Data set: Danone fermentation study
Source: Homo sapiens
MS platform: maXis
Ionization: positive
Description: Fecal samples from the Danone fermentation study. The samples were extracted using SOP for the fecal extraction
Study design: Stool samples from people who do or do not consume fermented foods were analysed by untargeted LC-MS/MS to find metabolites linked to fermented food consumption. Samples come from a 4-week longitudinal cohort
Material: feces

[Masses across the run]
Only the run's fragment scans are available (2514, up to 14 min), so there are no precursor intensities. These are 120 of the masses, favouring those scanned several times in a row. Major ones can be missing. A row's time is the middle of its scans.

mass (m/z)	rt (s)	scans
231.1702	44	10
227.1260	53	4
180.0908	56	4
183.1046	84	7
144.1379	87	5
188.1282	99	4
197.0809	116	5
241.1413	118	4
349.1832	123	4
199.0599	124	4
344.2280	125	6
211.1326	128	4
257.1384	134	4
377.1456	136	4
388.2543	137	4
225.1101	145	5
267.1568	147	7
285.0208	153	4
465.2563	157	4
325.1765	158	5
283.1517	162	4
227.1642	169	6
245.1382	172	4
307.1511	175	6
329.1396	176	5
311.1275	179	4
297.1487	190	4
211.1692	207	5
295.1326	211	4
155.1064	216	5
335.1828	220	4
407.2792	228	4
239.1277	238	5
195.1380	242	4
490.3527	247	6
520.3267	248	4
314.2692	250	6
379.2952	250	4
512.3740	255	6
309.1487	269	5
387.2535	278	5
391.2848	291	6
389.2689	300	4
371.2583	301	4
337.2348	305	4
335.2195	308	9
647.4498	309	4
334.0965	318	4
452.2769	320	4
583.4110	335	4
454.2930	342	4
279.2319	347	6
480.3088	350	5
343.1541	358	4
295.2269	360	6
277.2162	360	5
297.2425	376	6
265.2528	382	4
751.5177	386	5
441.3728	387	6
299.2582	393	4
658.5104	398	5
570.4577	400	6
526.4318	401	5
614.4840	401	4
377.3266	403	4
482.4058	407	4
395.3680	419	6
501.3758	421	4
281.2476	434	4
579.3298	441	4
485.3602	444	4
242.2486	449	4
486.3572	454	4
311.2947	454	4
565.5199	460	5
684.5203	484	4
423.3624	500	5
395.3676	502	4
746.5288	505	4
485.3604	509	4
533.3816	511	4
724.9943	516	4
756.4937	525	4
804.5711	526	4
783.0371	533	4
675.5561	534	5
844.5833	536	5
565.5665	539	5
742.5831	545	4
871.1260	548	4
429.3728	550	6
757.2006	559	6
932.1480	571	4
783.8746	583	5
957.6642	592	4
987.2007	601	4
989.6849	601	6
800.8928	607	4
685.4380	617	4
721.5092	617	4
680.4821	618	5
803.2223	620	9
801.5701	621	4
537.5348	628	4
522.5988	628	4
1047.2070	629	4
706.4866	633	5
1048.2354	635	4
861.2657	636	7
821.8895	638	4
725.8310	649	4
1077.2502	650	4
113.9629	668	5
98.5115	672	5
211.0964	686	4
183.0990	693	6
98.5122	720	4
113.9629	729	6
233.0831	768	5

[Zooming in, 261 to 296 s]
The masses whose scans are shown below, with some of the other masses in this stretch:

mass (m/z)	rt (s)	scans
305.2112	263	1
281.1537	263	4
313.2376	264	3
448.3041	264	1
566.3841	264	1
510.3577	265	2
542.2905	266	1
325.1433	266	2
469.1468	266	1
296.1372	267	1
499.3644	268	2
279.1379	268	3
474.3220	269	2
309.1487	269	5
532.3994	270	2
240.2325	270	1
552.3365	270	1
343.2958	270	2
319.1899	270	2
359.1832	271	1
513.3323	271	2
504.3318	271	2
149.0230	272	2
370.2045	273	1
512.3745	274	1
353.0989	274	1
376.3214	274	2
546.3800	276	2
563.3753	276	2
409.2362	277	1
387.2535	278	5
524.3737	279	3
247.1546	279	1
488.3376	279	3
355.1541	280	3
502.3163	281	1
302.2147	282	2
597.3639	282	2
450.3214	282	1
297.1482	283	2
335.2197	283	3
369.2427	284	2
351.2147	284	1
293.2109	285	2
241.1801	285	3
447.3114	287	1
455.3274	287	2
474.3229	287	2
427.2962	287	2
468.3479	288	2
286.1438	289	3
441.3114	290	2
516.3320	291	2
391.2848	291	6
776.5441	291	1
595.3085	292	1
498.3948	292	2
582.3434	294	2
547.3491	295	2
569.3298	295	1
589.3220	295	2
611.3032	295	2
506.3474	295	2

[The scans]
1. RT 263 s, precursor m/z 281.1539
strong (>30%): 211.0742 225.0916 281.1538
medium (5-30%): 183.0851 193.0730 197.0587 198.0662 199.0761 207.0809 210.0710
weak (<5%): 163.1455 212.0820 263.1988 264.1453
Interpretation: Precursor loses C4H8 to 225.0916. Peaks explained: 211.0742 C14H11O2+, 197.0587 C13H9O2+. Ion C19H21O2+, likely [M+H]+ of C19H20O2; structure open.

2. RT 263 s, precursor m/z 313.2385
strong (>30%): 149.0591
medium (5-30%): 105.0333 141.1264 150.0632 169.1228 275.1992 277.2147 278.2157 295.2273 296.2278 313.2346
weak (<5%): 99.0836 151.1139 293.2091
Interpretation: Precursor loses H2O to 295.2273. Fragment formulas: 277.2147 C18H29O2+, 149.0591 C9H9O2+, 141.1264 C9H17O+, 105.0333 C7H5O+. Ion C18H33O4+, likely [M+H]+ of C18H32O4; structure open. Estimated probability 0.78.

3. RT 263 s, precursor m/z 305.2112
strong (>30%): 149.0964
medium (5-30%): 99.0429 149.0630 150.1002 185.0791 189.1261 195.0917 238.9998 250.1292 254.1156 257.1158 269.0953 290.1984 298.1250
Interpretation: Fragments: 189.1261 C13H17O+, 149.0964 C10H13O+, 99.0429 C5H7O2+. Ion formula C19H29O3+; adduct and structure open. Estimated probability 0.99.

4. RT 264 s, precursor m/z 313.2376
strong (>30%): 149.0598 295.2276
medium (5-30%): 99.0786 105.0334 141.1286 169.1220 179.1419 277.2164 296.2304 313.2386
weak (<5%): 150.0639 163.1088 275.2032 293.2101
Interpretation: Precursor loses 2 H2O to 277.2164. Ion formula C18H33O4+; adduct and structure open. This scan alone may not settle the call. Estimated probability 0.95.

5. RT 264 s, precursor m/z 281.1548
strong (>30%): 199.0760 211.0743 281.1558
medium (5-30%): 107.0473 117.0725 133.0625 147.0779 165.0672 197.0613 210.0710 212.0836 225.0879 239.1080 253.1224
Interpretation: Precursor loses C2H4 to 253.1224, C3H6 to 239.1080. No confident formula. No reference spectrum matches.

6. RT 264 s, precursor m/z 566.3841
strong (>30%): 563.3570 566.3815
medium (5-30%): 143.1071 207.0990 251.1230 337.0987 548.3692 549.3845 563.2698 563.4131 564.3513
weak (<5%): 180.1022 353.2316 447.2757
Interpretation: Ion formula probably C35H52NO5+.

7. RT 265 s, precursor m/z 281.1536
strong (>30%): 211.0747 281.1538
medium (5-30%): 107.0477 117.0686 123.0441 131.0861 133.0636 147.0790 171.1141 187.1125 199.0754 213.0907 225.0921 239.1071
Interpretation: Precursor loses C5H8 to 213.0907. Assigned ions: 211.0747 C14H11O2+, 147.0790 C10H11O+, 133.0636 C9H9O+. Ion C19H21O2+, likely [M+H]+ of C19H20O2; structure open. Estimated probability 0.82.
Ranked candidates for C19H20O2 [M+H]+:
  46% Oc1ccc2cc1Oc1ccc(cc1)CCCC=CCC2
  54% other

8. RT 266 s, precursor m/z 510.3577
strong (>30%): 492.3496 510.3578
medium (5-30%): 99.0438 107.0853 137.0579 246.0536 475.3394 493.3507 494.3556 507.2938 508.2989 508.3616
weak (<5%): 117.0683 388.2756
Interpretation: Peaks explained: 107.0853 C8H11+, 99.0438 C5H7O2+. Ion formula probably C32H48NO4+.

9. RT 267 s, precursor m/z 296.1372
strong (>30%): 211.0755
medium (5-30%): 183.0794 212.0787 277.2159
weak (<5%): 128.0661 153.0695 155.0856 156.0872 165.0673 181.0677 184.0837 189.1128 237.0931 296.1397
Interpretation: Fragment formulas: 211.0755 C14H11O2+, 183.0794 C13H11O+. Ion formula probably C15H19N3NaO2+. Estimated probability 0.68.

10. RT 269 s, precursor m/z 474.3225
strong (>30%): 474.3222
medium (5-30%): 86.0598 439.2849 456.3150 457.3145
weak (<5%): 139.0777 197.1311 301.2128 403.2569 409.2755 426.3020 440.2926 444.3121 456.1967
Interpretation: Precursor loses H2O + NH3 to 439.2849. Ion formula probably C28H44NO5+. This scan alone may not settle the call.

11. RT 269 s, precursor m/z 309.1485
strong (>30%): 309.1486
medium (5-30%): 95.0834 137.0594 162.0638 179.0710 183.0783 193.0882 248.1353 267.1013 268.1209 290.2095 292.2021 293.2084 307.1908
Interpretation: Precursor loses C3H6 to 267.1013. Ion formula C20H21O3+; adduct and structure open. This scan alone may not settle the call. Much of the strong signal is not assigned to this ion.

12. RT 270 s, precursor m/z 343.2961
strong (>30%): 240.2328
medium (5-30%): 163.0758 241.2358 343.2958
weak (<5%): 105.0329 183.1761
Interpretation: Ion formula C19H39N2O3+; adduct and structure open. This scan alone may not settle the call.

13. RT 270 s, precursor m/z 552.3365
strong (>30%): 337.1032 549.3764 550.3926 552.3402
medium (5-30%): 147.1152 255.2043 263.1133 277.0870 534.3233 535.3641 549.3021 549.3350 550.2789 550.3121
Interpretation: Precursor loses H2O to 534.3233. No confident formula. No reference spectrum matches.

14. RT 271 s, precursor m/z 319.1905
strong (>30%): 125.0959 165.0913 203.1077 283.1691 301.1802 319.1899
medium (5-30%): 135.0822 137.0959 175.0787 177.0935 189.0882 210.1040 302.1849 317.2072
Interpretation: Precursor loses 2 H2O to 283.1691. Peaks explained: 283.1691 C19H23O2+, 165.0913 C10H13O2+. Ion formula C19H27O4+; adduct and structure open.

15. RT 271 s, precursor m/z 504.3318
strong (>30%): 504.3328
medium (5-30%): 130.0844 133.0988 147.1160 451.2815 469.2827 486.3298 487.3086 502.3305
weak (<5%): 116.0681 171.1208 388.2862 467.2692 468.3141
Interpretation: Peaks explained: 451.2815 C29H39O4+, 147.1160 C11H15+. Ion formula probably C29H46NO6+.

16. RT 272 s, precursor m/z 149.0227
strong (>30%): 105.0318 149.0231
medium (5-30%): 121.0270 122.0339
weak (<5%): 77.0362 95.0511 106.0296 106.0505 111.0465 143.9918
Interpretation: Precursor loses CO to 121.0270, CO2 to 105.0318. Ion formula C8H5O3+; adduct and structure open. This scan alone may not settle the call.

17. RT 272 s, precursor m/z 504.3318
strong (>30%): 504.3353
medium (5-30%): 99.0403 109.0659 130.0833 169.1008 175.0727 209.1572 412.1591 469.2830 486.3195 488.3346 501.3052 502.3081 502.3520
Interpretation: Precursor loses H2O to 486.3195. Low-mass fragments fit 169.1008 C13H13+. No confident formula. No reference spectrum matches.

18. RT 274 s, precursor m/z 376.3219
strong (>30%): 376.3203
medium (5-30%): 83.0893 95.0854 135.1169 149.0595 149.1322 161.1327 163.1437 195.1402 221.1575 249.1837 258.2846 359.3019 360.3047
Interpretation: Ion formula C24H42NO2+; adduct and structure open. This scan alone may not settle the call.

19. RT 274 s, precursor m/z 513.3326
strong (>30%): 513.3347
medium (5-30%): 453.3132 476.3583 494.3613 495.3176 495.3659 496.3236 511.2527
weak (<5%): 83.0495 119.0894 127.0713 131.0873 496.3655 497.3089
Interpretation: No confident formula. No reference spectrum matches.

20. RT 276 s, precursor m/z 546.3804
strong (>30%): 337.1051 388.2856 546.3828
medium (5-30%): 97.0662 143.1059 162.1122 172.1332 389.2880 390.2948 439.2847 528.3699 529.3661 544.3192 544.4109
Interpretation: Low-mass fragments fit 162.1122 C7H16NO3+, 143.1059 C8H15O2+. No confident formula. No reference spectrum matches.

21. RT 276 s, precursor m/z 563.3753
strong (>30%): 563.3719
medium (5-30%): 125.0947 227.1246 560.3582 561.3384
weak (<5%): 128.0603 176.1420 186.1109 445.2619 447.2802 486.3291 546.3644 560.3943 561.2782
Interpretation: Ion formula probably C27H56NaO10+. This ion alone may not settle the call.

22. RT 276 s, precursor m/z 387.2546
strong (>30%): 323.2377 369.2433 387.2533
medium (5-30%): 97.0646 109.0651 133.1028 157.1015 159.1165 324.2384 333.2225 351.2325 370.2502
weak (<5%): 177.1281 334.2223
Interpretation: Precursor loses H2O to 369.2433, 2 H2O to 351.2325, CH2O2 + H2O to 323.2377. Ion formula C24H35O4+; adduct and structure open. This scan alone may not settle the call.

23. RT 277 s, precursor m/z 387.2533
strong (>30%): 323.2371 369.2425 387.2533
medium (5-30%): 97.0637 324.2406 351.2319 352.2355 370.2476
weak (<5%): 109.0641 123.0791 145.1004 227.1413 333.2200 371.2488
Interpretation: Precursor loses H2O to 369.2425, 2 H2O to 351.2319, CH2O2 + H2O to 323.2371. Peaks explained: 109.0641 C7H9O+, 97.0637 C6H9O+. Ion formula C24H35O4+; adduct and structure open.

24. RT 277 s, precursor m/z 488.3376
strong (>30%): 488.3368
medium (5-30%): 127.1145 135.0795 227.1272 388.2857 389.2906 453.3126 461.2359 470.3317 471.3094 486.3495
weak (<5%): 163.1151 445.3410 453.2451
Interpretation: Precursor loses NH3 to 471.3094. Peaks explained: 471.3094 C29H43O5+, 227.1272 C12H19O4+, 135.0795 C9H11O+. Ion formula probably C29H46NO5+.

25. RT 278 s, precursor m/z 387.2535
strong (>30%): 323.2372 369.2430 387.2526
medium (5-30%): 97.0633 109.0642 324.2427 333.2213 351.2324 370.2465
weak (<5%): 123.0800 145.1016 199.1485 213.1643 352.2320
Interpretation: Precursor loses CH2O2 + H2O to 323.2372. Ion formula C24H35O4+; adduct and structure open. This scan alone may not settle the call.

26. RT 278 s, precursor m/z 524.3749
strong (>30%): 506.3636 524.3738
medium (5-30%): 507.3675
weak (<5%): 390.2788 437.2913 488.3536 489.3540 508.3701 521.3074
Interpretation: Precursor loses H2O to 506.3636. Ion formula probably C33H50NO4+. This scan alone may not settle the call.

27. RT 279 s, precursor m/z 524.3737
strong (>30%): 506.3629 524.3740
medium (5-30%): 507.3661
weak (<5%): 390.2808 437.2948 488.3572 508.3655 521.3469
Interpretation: Ion formula probably C33H50NO4+. This scan alone may not settle the call.

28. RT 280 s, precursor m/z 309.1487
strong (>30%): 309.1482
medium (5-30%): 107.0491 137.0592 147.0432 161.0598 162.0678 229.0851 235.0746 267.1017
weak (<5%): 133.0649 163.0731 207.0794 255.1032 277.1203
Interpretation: Precursor loses C3H6 to 267.1017. Fragment formulas: 235.0746 C16H11O2+, 229.0851 C14H13O3+, 161.0598 C10H9O2+, 147.0432 C9H7O2+, 137.0592 C8H9O2+, 107.0491 C7H7O+. Ion formula probably C20H21O3+. Estimated probability 0.81.

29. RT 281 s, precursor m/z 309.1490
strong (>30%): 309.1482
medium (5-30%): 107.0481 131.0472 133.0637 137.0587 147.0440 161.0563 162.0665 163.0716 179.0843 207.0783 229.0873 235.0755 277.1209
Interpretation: Precursor loses CH4O to 277.1209. Peaks explained: 147.0440 C9H7O2+, 137.0587 C8H9O2+. Ion formula probably C20H21O3+.

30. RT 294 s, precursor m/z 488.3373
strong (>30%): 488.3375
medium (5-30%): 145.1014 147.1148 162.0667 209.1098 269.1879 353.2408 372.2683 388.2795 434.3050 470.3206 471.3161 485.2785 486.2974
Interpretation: Precursor loses 3 H2O to 434.3050. Fragment formulas: 434.3050 C29H40NO2+, 372.2683 C27H34N+, 145.1014 C11H13+. Ion formula probably C29H46NO5+.

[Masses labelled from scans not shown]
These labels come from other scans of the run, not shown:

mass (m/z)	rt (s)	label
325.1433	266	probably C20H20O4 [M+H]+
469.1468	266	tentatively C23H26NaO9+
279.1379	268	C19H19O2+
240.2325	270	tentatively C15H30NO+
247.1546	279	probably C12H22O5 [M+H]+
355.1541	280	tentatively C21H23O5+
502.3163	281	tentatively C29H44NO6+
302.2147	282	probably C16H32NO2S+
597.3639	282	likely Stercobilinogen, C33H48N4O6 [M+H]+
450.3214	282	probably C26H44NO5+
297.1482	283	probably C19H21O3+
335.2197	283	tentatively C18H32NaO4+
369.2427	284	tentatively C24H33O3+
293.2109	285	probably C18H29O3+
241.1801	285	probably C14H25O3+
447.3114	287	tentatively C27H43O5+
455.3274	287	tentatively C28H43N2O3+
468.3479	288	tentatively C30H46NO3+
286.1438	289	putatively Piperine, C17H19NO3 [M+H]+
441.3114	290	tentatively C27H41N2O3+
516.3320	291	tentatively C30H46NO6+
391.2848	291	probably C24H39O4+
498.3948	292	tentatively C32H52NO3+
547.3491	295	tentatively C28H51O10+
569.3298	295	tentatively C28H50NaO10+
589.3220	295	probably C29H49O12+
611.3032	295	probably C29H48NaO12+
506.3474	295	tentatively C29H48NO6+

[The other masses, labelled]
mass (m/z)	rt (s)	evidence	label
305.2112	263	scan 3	C19H29O3+
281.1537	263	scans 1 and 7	probably C19H20O2 [M+H]+
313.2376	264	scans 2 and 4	probably C18H32O4 [M+H]+
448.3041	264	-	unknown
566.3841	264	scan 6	tentatively C35H52NO5+
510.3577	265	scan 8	tentatively C32H48NO4+
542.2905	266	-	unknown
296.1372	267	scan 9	tentatively C15H19N3NaO2+
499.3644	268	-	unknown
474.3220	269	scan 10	tentatively C28H44NO5+
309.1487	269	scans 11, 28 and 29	probably C20H21O3+ (the spectrum may be mixed)
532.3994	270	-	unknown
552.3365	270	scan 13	unknown
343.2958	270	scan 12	probably C19H39N2O3+
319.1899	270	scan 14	probably C19H27O4+
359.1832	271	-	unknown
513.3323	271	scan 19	unknown
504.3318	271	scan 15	tentatively C29H46NO6+
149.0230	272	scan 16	probably C8H5O3+
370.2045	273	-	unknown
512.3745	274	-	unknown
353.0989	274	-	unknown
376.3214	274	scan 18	probably C24H42NO2+
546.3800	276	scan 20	unknown
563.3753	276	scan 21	tentatively C27H56NaO10+
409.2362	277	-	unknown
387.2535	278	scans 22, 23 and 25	probably C24H35O4+
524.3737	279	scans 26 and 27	tentatively C33H50NO4+
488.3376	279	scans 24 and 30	tentatively C29H46NO5+
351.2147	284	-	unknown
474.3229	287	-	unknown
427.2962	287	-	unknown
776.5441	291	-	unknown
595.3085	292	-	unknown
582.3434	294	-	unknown